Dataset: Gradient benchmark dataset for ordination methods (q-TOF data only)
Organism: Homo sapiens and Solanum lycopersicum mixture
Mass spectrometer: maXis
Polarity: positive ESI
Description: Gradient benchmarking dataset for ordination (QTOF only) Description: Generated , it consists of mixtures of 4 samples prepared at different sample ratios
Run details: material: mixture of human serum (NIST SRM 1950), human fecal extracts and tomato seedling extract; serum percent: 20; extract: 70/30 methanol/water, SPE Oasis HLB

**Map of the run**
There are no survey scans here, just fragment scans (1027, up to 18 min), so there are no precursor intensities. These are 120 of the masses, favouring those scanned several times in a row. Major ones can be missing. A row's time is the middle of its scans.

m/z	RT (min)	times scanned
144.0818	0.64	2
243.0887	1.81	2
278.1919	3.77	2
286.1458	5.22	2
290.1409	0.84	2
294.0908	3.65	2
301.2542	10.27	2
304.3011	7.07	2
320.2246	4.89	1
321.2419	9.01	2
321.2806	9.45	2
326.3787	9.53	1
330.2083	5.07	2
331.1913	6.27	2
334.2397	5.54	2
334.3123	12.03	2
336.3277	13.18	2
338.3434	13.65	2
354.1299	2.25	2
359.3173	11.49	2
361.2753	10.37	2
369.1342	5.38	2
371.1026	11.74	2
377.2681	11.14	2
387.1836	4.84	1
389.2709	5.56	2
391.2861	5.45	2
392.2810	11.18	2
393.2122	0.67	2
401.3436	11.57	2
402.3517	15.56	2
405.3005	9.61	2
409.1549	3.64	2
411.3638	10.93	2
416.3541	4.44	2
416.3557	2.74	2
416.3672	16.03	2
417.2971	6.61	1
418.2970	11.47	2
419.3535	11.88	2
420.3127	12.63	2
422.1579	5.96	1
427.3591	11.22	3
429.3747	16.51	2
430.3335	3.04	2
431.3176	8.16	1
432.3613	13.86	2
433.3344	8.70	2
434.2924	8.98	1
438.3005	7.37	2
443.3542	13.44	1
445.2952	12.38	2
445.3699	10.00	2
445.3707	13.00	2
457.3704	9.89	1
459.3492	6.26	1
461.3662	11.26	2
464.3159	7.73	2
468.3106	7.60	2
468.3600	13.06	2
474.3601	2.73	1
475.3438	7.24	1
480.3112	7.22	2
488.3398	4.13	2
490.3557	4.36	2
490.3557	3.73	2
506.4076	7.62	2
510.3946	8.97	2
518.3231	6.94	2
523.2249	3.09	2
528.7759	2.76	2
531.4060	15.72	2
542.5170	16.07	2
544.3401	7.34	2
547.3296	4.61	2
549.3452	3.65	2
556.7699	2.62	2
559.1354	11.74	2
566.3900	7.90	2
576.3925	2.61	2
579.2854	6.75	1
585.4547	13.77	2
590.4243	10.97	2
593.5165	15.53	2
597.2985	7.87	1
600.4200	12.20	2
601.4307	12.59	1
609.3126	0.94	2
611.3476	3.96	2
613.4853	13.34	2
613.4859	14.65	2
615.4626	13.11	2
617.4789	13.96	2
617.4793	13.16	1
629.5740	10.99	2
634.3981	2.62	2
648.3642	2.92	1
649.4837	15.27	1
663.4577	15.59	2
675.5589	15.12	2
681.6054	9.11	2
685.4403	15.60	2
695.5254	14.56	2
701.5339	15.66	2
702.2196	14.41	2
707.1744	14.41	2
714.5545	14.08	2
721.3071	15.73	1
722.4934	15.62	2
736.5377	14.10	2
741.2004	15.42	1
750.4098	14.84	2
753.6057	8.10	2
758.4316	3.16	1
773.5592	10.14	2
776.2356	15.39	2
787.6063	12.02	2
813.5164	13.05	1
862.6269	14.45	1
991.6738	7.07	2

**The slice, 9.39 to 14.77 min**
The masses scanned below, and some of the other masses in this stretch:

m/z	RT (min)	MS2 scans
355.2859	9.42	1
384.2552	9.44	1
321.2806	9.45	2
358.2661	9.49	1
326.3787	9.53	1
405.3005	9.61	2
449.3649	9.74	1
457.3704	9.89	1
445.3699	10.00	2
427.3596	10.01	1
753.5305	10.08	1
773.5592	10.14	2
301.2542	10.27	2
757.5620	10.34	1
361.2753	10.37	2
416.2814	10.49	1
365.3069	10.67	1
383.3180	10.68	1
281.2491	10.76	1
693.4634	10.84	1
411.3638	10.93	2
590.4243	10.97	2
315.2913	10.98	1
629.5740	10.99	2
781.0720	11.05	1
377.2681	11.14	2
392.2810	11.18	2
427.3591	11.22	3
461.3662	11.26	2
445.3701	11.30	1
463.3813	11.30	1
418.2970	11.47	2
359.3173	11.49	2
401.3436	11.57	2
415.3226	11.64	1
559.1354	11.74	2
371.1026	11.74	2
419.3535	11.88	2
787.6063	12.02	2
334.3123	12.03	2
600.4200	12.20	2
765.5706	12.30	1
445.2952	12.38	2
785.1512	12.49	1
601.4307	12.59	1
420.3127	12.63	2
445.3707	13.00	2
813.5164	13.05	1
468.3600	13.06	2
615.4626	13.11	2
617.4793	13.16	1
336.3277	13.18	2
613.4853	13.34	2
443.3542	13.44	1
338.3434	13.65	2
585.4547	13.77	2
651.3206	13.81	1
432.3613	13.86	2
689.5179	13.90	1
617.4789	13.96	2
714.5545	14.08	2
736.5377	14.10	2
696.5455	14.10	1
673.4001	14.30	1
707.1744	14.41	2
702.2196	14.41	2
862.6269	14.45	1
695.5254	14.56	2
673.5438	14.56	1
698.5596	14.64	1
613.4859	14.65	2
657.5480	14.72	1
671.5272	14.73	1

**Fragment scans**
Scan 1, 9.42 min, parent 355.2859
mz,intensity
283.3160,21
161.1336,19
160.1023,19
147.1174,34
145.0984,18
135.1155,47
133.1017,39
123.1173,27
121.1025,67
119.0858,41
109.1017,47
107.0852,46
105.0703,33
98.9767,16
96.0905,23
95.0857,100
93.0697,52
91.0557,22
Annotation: The ion is C21H39O4+.
Peak formulas, by exact mass: 93.0697 C7H9+ | 95.0857 C7H11+ | 105.0703 C8H9+ | 107.0852 C8H11+ | 109.1017 C8H13+ | 119.0858 C9H11+ | 123.1173 C9H15+ | 133.1017 C10H13+ | 147.1174 C11H15+ | 161.1336 C12H17+

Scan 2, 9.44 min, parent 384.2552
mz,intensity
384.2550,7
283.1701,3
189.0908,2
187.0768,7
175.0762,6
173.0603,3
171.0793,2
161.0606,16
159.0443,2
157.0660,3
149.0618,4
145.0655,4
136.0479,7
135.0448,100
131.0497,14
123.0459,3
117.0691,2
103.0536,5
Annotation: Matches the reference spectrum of guineensine. Formula C24H33NO3, ion [M+H]+, structure CC(C)CNC(=O)C=CC=CCCCCCCC=Cc1ccc2c(c1)OCO2. The spectrum does not place double bonds or branches. Class: Organoheterocyclic compounds / Benzodioxoles.
Peak formulas, by exact mass: 103.0536 C8H7+ | 131.0497 C9H7O+ | 135.0448 C8H7O2+ | 145.0655 C10H9O+ | 157.0660 C11H9O+ | 159.0443 C10H7O2+ | 161.0606 C10H9O2+ | 173.0603 C11H9O2+ | 175.0762 C11H11O2+ | 187.0768 C12H11O2+ (loss of C12H23NO) | 189.0908 C12H13O2+ (loss of C12H21NO) | 283.1701 C19H23O2+ (loss of C5H11NO) | 384.2550 C24H34NO3+ (precursor)

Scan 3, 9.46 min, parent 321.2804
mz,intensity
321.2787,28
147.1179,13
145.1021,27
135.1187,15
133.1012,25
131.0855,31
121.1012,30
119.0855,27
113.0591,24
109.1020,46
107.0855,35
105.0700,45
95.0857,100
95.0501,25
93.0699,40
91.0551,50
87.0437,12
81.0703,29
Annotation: The ion is C21H37O2+.
Peak formulas, by exact mass: 81.0703 C6H9+ | 87.0437 C4H7O2+ | 91.0551 C7H7+ | 93.0699 C7H9+ | 95.0501 C6H7O+ | 95.0857 C7H11+ | 105.0700 C8H9+ | 107.0855 C8H11+ | 109.1020 C8H13+ | 113.0591 C6H9O2+ | 119.0855 C9H11+ | 121.1012 C9H13+ | 131.0855 C10H11+ | 133.1012 C10H13+ (loss of C11H24O2) | 145.1021 C11H13+ | 147.1179 C11H15+ (loss of C10H22O2) | 321.2787 C21H37O2+ (precursor)

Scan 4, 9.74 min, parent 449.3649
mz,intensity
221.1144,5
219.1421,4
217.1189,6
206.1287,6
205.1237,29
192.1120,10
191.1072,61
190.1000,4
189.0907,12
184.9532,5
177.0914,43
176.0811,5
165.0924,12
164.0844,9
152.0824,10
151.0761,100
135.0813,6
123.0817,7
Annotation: Likely formula C28H48O4 ([M+H]+, ion C28H49O4+). Class: Prenol lipids.
Peak formulas, by exact mass: 135.0813 C9H11O+ | 151.0761 C9H11O2+ | 165.0924 C10H13O2+ | 177.0914 C11H13O2+ | 189.0907 C12H13O2+ | 191.1072 C12H15O2+ | 205.1237 C13H17O2+

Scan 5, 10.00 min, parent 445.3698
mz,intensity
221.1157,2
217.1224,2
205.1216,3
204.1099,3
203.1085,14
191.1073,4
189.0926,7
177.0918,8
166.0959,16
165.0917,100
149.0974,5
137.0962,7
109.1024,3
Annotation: The ion is C29H49O3+. Class: Prenol lipids.
Peak formulas, by exact mass: 137.0962 C9H13O+ | 149.0974 C10H13O+ | 165.0917 C10H13O2+ | 177.0918 C11H13O2+
Chance of each structure for C29H48O3 [M+H]+: Cc1c(C)c2c(c(C)c1O)CC(=O)C(C)(CCCC(C)CCCC(C)CCCC(C)C)O2 0.07 | Cc1c(C)c2c(c(C)c1O)CCC(C)(CCCC(C)CCCC(C)CCCC(C)C=O)O2 (in silico) 0.05 | none of these 0.88

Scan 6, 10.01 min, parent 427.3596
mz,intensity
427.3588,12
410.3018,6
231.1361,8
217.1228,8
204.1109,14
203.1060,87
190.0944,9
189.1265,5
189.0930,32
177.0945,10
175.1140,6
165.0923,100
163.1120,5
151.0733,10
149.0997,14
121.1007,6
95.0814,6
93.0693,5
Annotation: The ion is C29H47O2+. This ion alone may not settle the call.
Peak formulas, by exact mass: 93.0693 C7H9+ | 121.1007 C9H13+ | 163.1120 C11H15O+ | 165.0923 C10H13O2+ | 203.1060 C13H15O2+ | 217.1228 C14H17O2+ | 427.3588 C29H47O2+ (precursor)

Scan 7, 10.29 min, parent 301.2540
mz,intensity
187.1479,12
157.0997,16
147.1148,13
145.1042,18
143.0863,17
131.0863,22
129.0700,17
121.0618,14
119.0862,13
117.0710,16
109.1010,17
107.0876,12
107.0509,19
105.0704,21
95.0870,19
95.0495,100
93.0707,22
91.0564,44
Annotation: The ion is C21H33O+.
Peak formulas, by exact mass: 93.0707 C7H9+ | 95.0495 C6H7O+ | 105.0704 C8H9+ (loss of C13H24O) | 109.1010 C8H13+ (loss of C13H20O) | 117.0710 C9H9+ (loss of C12H24O) | 119.0862 C9H11+ (loss of C12H22O) | 129.0700 C10H9+ (loss of C11H24O) | 131.0863 C10H11+ (loss of C11H22O) | 143.0863 C11H11+ (loss of C10H22O) | 187.1479 C14H19+ (loss of C7H14O)
Chance of each structure for C21H32O [M+H]+: 2-[(1E,8Z,11Z)-heptadeca-1,8,11-trienyl]furan, CCCCCC=CCC=CCCCCCC=Cc1ccco1 0.10 | none of these 0.90

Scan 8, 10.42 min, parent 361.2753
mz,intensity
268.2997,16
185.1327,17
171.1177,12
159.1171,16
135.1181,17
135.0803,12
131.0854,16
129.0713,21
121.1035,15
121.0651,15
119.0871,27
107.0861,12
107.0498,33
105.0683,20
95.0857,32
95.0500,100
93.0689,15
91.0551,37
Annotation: The ion is C23H37O3+.
Peak formulas, by exact mass: 91.0551 C7H7+ | 95.0500 C6H7O+ | 95.0857 C7H11+ | 107.0498 C7H7O+ | 107.0861 C8H11+ | 121.0651 C8H9O+ | 131.0854 C10H11+ | 135.0803 C9H11O+ | 159.1171 C12H15+ | 171.1177 C13H15+ (loss of C10H22O3) | 185.1327 C14H17+ (loss of C9H20O3)

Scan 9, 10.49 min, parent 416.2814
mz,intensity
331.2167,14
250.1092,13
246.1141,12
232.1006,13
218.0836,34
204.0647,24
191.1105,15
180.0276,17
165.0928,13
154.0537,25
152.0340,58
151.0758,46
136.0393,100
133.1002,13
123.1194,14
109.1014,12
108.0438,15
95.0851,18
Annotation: Likely formula C25H37NO4 ([M+H]+, ion C25H38NO4+). Class: Benzene and substituted derivatives.
Peak formulas, by exact mass: 95.0851 C7H11+ | 108.0438 C6H6NO+ | 109.1014 C8H13+ | 136.0393 C7H6NO2+ | 151.0758 C9H11O2+ | 152.0340 C7H6NO3+ | 246.1141 C14H16NO3+ (loss of C11H22O) | 250.1092 C13H16NO4+ (loss of C12H22) | 331.2167 C20H29NO3+•

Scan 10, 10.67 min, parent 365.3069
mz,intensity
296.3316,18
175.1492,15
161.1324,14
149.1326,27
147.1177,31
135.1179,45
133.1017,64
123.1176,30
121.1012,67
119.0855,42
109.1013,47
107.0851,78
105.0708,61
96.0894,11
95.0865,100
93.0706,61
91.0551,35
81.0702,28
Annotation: The ion is C23H41O3+.
Peak formulas, by exact mass: 81.0702 C6H9+ | 91.0551 C7H7+ | 93.0706 C7H9+ | 95.0865 C7H11+ | 105.0708 C8H9+ | 107.0851 C8H11+ | 109.1013 C8H13+ | 119.0855 C9H11+ | 121.1012 C9H13+ | 123.1176 C9H15+ | 133.1017 C10H13+ | 135.1179 C10H15+ | 147.1177 C11H15+ | 149.1326 C11H17+ | 161.1324 C12H17+ | 175.1492 C13H19+ (loss of C10H22O3)

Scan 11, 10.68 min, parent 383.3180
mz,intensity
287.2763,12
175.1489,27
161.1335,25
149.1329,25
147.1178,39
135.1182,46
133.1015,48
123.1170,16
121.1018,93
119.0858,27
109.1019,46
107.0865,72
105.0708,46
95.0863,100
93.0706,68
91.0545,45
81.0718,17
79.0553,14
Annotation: Likely formula C23H42O4 ([M+H]+, ion C23H43O4+).
Peak formulas, by exact mass: 79.0553 C6H7+ | 91.0545 C7H7+ | 93.0706 C7H9+ | 95.0863 C7H11+ | 105.0708 C8H9+ | 107.0865 C8H11+ | 109.1019 C8H13+ | 119.0858 C9H11+ | 121.1018 C9H13+ | 123.1170 C9H15+ | 133.1015 C10H13+ | 147.1178 C11H15+ | 149.1329 C11H17+ | 161.1335 C12H17+ | 175.1489 C13H19+

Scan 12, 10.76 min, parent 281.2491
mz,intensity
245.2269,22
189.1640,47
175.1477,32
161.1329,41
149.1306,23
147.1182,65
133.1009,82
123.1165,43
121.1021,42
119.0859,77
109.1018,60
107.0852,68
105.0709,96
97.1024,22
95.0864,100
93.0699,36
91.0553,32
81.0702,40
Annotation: The ion is C18H33O2+.
Peak formulas, by exact mass: 81.0702 C6H9+ | 91.0553 C7H7+ | 93.0699 C7H9+ (loss of C11H24O2) | 95.0864 C7H11+ (loss of C11H22O2) | 97.1024 C7H13+ (loss of C11H20O2) | 105.0709 C8H9+ | 107.0852 C8H11+ (loss of C10H22O2) | 109.1018 C8H13+ (loss of C10H20O2) | 119.0859 C9H11+ | 121.1021 C9H13+ (loss of C9H20O2) | 123.1165 C9H15+ (loss of C9H18O2) | 133.1009 C10H13+ | 245.2269 C18H29+ (loss of 2 H2O)

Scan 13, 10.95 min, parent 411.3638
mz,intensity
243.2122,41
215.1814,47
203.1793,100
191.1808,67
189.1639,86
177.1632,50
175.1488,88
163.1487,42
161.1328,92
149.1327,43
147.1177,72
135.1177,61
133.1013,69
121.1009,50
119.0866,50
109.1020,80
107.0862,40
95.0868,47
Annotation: Likely formula C29H46O ([M+H]+, ion C29H47O+). Class: Prenol lipids.
Peak formulas, by exact mass: 107.0862 C8H11+ | 109.1020 C8H13+ | 119.0866 C9H11+ | 121.1009 C9H13+ | 133.1013 C10H13+ | 135.1177 C10H15+ | 147.1177 C11H15+ | 149.1327 C11H17+ | 161.1328 C12H17+ | 163.1487 C12H19+ | 175.1488 C13H19+ | 177.1632 C13H21+ | 189.1639 C14H21+ | 191.1808 C14H23+ | 203.1793 C15H23+ | 243.2122 C18H27+ (loss of C11H20O)
Chance of each structure for C29H46O [M+H]+: CC1(C)CCC2CCC3(C)C(=CCC4C5(C)CCC(=O)C(C)(C)C5CCC43C)C2C1 0.26 | CC1CCC2(C)CCC3(C)C(=CCC4C5(C)CCC(=O)C(C)C5CCC43C)C2C1C 0.03 | none of these 0.71

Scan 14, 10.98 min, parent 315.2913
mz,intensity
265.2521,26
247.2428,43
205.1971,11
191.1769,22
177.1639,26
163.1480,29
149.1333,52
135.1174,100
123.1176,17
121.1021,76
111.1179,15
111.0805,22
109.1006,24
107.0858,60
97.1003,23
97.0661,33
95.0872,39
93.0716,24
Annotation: Likely formula C19H38O3 ([M+H]+, ion C19H39O3+). Class: Fatty Acyls.
Peak formulas, by exact mass: 107.0858 C8H11+ | 109.1006 C8H13+ | 111.0805 C7H11O+ | 111.1179 C8H15+ | 121.1021 C9H13+ | 123.1176 C9H15+ | 135.1174 C10H15+ | 149.1333 C11H17+ | 163.1480 C12H19+ | 247.2428 C18H31+ | 265.2521 C18H33O+

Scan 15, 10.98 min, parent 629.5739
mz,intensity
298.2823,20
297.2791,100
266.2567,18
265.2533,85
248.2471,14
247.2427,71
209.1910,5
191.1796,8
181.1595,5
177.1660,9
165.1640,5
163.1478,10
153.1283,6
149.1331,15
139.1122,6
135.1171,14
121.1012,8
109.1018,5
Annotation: The ion is C38H77O6+. Class: Fatty Acyls.
Peak formulas, by exact mass: 109.1018 C8H13+ | 121.1012 C9H13+ | 135.1171 C10H15+ | 139.1122 C9H15O+ | 149.1331 C11H17+ | 153.1283 C10H17O+ | 163.1478 C12H19+ | 165.1640 C12H21+ | 181.1595 C12H21O+ | 191.1796 C14H23+ | 209.1910 C14H25O+ | 247.2427 C18H31+ | 265.2533 C18H33O+ | 297.2791 C19H37O2+

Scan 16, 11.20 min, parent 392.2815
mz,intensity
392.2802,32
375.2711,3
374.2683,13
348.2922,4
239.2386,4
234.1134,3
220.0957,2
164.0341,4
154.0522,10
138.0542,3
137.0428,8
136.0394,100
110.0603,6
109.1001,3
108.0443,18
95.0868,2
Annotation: The ion is C23H38NO4+. Class: Benzene and substituted derivatives.
Peak formulas, by exact mass: 108.0443 C6H6NO+ | 110.0603 C6H8NO+ | 136.0394 C7H6NO2+ | 374.2683 C23H36NO3+ (loss of H2O) | 392.2802 C23H38NO4+ (precursor)

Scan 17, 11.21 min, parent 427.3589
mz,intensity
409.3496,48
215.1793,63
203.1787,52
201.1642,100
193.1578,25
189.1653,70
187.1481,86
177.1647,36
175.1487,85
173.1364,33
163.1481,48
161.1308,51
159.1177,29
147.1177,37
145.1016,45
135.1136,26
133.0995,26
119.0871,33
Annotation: The ion is C29H47O2+.
Peak formulas, by exact mass: 145.1016 C11H13+ | 147.1177 C11H15+ | 159.1177 C12H15+ | 163.1481 C12H19+ | 175.1487 C13H19+ | 177.1647 C13H21+ | 187.1481 C14H19+ | 189.1653 C14H21+ | 201.1642 C15H21+ | 203.1787 C15H23+ | 215.1793 C16H23+ | 409.3496 C29H45O+ (loss of H2O)

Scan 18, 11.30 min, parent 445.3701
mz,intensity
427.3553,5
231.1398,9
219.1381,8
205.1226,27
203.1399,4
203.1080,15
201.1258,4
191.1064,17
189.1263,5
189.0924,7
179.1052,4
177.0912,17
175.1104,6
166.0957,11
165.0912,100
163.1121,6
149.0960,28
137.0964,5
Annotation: The ion is C29H49O3+. Class: Prenol lipids.
Peak formulas, by exact mass: 137.0964 C9H13O+ | 149.0960 C10H13O+ | 163.1121 C11H15O+ | 165.0912 C10H13O2+ | 177.0912 C11H13O2+ | 189.0924 C12H13O2+ | 191.1064 C12H15O2+ | 203.1080 C13H15O2+ | 205.1226 C13H17O2+ | 219.1381 C14H19O2+ | 231.1398 C15H19O2+

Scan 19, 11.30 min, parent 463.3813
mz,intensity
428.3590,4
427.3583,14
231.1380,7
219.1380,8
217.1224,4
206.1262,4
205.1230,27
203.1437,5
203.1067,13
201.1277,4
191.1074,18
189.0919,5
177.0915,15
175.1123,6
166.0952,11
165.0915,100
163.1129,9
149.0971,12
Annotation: Likely formula C29H50O4 ([M+H]+, ion C29H51O4+). Class: Prenol lipids.
Peak formulas, by exact mass: 149.0971 C10H13O+ | 163.1129 C11H15O+ | 165.0915 C10H13O2+ | 175.1123 C12H15O+ | 177.0915 C11H13O2+ | 189.0919 C12H13O2+ | 191.1074 C12H15O2+ | 203.1067 C13H15O2+ | 203.1437 C14H19O+ | 205.1230 C13H17O2+ | 217.1224 C14H17O2+ | 219.1380 C14H19O2+ | 231.1380 C15H19O2+ | 427.3583 C29H47O2+ (loss of 2 H2O)
Chance of each structure for C29H50O4 [M+H]+: Cc1c(C)c2c(c(C)c1O)CCC(C)(CCCC(C)CCCC(C)(O)CCCC(C)(C)O)O2 0.22 | Cc1c(C)c2c(c(C)c1O)CCC(C)(CCCC(C)CC(O)CC(C)CCCC(C)(C)O)O2 0.05 | CC1=C(C)C(=O)C(CCC(C)(O)CCCC(C)CCCC(C)CCCC(C)CO)=C(C)C1=O 0.04 | none of these 0.69

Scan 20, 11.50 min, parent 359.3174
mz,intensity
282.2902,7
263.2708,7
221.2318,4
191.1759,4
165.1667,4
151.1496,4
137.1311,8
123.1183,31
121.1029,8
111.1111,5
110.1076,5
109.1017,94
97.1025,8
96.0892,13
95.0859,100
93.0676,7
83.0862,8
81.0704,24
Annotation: The ion is C21H43O4+. This ion alone may not settle the call.
Peak formulas, by exact mass: 81.0704 C6H9+ | 83.0862 C6H11+ | 95.0859 C7H11+ | 109.1017 C8H13+

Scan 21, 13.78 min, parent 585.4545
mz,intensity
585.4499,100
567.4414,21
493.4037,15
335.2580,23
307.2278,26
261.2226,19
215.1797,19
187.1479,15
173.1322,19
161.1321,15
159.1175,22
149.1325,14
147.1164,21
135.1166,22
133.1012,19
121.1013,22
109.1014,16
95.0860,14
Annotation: The ion is C37H61O5+. Class: Glycerolipids.
Peak formulas, by exact mass: 95.0860 C7H11+ | 109.1014 C8H13+ | 121.1013 C9H13+ | 133.1012 C10H13+ | 135.1166 C10H15+ | 147.1164 C11H15+ | 149.1325 C11H17+ | 159.1175 C12H15+ | 161.1321 C12H17+ | 173.1322 C13H17+ | 187.1479 C14H19+ | 215.1797 C16H23+ | 261.2226 C18H29O+ | 307.2278 C19H31O3+ | 335.2580 C21H35O3+ | 493.4037 C34H53O2+ (loss of C3H8O3) | 567.4414 C37H59O4+ (loss of H2O) | 585.4499 C37H61O5+ (precursor)

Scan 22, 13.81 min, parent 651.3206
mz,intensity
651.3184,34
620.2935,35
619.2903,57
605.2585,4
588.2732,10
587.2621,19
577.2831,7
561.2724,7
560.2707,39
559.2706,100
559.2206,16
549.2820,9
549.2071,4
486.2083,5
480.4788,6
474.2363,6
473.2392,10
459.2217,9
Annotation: Likely formula C38H42N4O6 ([M+H]+, ion C38H43N4O6+). Class: Tetrapyrroles and derivatives.
Peak formulas, by exact mass: 459.2217 C30H27N4O+ (loss of C8H16O5) | 473.2392 C24H33N4O6+ (loss of C14H10) | 486.2083 C33H28NO3+ (loss of C5H15N3O3) | 559.2706 C35H35N4O3+ (loss of C3H8O3) | 560.2707 C36H36N2O4+• | 577.2831 C35H37N4O4+ (loss of C3H6O2) | 619.2903 C37H39N4O5+ (loss of CH4O) | 651.3184 C38H43N4O6+ (precursor)

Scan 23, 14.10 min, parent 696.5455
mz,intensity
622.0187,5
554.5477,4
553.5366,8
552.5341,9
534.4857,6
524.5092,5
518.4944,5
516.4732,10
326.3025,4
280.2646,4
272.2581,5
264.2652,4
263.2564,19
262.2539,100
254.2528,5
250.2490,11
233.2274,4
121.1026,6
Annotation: The ion is C40H74NO8+. Class: Sphingolipids.
Peak formulas, by exact mass: 262.2539 C18H32N+ | 272.2581 C16H34NO2+ | 280.2646 C18H34NO+ | 518.4944 C34H64NO2+ (loss of C6H10O6) | 552.5341 C35H70NO3+ (loss of C5H4O5) | 553.5366 C39H69O+ (loss of CH5NO7)

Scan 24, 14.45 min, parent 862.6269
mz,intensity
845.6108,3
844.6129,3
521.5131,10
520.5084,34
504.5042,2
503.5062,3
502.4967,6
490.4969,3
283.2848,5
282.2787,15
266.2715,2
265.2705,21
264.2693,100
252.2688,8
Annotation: Likely formula C46H87NO13 ([M+H]+, ion C46H88NO13+). Class: Sphingolipids.
Peak formulas, by exact mass: 252.2688 C17H34N+ | 264.2693 C18H34N+ | 282.2787 C18H36NO+ | 502.4967 C34H64NO+ | 520.5084 C34H66NO2+

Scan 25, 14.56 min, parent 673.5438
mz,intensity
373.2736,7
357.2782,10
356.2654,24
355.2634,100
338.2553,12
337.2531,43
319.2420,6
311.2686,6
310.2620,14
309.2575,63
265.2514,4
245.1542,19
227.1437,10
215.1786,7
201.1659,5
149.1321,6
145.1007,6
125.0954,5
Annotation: Likely formula C42H72O6 ([M+H]+, ion C42H73O6+). Class: Steroids and steroid derivatives.
Peak formulas, by exact mass: 125.0954 C8H13O+ | 145.1007 C11H13+ | 149.1321 C11H17+ | 227.1437 C16H19O+ | 245.1542 C16H21O2+ | 309.2575 C23H33+ | 319.2420 C24H31+ | 337.2531 C24H33O+ | 355.2634 C24H35O2+ | 357.2782 C24H37O2+ | 373.2736 C24H37O3+
Chance of each structure for C42H72O6 [M+H]+: CCCCCCC(O)CCCCCCCCCCC(=O)OC1CCC2(C)C(CCC3C2CC(=O)C2(C)C(C(C)CCC(=O)O)CCC32)C1 (in silico) 0.09 | CCCCCCCCC=CCCCCCCCC(=O)OC1CCC2(C)C(C1)CC(O)C1C2CC(O)C2(C)C(C(C)CCC(=O)O)CCC12 0.07 | none of these 0.84

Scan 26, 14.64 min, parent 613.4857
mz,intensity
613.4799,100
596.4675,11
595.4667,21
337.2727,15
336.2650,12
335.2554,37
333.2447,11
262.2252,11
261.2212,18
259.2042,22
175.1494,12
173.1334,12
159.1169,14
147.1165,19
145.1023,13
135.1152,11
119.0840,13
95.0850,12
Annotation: The ion is C39H65O5+.

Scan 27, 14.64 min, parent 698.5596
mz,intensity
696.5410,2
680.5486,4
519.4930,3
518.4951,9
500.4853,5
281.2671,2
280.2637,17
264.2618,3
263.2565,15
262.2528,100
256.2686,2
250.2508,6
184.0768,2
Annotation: Likely formula C40H75NO8 ([M+H]+, ion C40H76NO8+). Class: Sphingolipids.
Peak formulas, by exact mass: 262.2528 C18H32N+ | 280.2637 C18H34NO+ | 500.4853 C34H62NO+ (loss of C6H14O7) | 518.4951 C34H64NO2+ (loss of C6H12O6)

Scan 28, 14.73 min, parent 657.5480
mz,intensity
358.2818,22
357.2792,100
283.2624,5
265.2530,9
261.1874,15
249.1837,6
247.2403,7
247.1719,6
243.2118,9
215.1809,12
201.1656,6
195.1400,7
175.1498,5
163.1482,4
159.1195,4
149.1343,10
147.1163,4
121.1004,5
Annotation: Likely formula C42H72O5 ([M+H]+, ion C42H73O5+). Class: Steroids and steroid derivatives. A better scan would help confirm this.
Peak formulas, by exact mass: 147.1163 C11H15+ | 163.1482 C12H19+ | 215.1809 C16H23+ | 243.2118 C18H27+ | 265.2530 C18H33O+ | 283.2624 C18H35O2+ | 357.2792 C24H37O2+
Chance of each structure for C42H72O5 [M+H]+: CCCCCCCCC=CCCCCCCCC(=O)OC1CCC2(C)C(CCC3C2CC(O)C2(C)C(C(C)CCC(=O)O)CCC32)C1 0.12 | CCCCCCCCC=CCCCCCCCC(=O)OC1CCC2(C)C(C1)CC(O)C1C2CCC2(C)C(C(C)CCC(=O)O)CCC12 (in silico) 0.09 | CCCCCCCCC=CCCCCCCCC(=O)OC1CC2CC(O)CCC2(C)C2CCC3(C)C(C(C)CCC(=O)O)CCC3C12 0.04 | none of these 0.75

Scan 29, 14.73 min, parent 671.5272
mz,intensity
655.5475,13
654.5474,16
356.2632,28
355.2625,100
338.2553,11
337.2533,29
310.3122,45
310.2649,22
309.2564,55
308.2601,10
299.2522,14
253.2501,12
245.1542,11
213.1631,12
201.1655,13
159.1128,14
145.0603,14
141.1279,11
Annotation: Likely formula C42H70O6 ([M+H]+, ion C42H71O6+).

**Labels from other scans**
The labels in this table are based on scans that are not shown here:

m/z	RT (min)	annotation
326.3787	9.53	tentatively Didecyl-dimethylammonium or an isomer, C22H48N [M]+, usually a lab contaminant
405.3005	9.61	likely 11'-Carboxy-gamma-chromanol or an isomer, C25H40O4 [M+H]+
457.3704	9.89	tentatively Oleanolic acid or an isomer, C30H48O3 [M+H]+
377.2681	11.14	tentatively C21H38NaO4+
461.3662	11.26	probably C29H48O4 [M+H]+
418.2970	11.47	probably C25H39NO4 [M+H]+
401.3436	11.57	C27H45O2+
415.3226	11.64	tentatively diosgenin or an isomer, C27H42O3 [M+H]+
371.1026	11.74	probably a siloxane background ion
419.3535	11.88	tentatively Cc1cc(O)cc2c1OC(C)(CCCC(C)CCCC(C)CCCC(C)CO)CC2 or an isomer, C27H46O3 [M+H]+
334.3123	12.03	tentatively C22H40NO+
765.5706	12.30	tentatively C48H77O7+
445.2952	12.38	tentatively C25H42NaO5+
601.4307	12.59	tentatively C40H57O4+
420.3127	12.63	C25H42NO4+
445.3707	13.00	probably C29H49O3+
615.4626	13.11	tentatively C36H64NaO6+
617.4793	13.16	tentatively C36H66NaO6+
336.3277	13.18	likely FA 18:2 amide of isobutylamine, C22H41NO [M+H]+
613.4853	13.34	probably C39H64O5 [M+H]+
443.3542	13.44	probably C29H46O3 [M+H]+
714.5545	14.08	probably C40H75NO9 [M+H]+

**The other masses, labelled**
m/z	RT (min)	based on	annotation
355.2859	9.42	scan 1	C21H39O4+
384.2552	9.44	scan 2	putatively guineensine or an isomer, C24H33NO3 [M+H]+
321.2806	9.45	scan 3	C21H37O2+
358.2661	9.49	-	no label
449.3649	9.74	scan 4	probably C28H48O4 [M+H]+
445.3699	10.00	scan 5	C29H49O3+
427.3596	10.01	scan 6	probably C29H47O2+
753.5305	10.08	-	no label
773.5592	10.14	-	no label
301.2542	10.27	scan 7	C21H33O+
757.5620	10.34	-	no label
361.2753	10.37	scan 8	C23H37O3+
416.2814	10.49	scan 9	probably C25H37NO4 [M+H]+
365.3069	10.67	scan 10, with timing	probably [M+H-H2O]+ of the molecule that gives 383.3180 (C23H42O4)
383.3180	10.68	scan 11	probably C23H42O4 [M+H]+
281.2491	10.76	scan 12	C18H33O2+
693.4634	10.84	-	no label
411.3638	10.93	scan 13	probably C29H46O [M+H]+
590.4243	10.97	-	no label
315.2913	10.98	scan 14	probably C19H38O3 [M+H]+
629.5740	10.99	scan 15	C38H77O6+
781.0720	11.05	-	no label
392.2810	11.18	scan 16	C23H38NO4+
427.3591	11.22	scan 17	C29H47O2+
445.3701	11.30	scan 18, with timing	probably [M+H-H2O]+ of the molecule that gives 463.3813 (C29H50O4)
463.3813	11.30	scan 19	probably C29H50O4 [M+H]+
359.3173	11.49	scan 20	probably C21H43O4+
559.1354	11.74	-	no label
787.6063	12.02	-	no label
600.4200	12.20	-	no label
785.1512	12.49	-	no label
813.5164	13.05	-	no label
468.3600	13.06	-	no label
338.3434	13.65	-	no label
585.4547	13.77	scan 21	C37H61O5+
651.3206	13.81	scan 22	probably C38H42N4O6 [M+H]+
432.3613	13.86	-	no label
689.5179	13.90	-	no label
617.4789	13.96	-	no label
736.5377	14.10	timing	probably [M+Na]+ of the molecule that gives 714.5545 (C40H75NO9)
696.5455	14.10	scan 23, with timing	probably [M+H-H2O]+ of the molecule that gives 714.5545 (C40H75NO9)
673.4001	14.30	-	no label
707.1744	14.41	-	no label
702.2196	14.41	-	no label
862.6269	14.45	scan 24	probably C46H87NO13 [M+H]+
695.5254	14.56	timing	probably [M+Na]+ of the molecule that gives 673.5438 (C42H72O6)
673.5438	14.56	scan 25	probably C42H72O6 [M+H]+
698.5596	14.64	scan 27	probably C40H75NO8 [M+H]+
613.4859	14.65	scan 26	probably C39H65O5+
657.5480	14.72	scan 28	probably C42H72O5 [M+H]+
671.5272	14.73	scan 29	probably C42H70O6 [M+H]+

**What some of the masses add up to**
- At 10.68 min, 2 masses probably come from one molecule, C23H42O4: 383.3180 [M+H]+ and 365.3069 [M+H-H2O]+.
- At 11.30 min, 2 masses probably come from one molecule, C29H50O4: 463.3813 [M+H]+ and 445.3701 [M+H-H2O]+.
- At 14.08 min, 3 masses probably come from one molecule, C40H75NO9: 714.5545 [M+H]+, 736.5377 [M+Na]+ and 696.5455 [M+H-H2O]+.
- At 14.56 min, 2 masses probably come from one molecule, C42H72O6: 673.5438 [M+H]+ and 695.5254 [M+Na]+.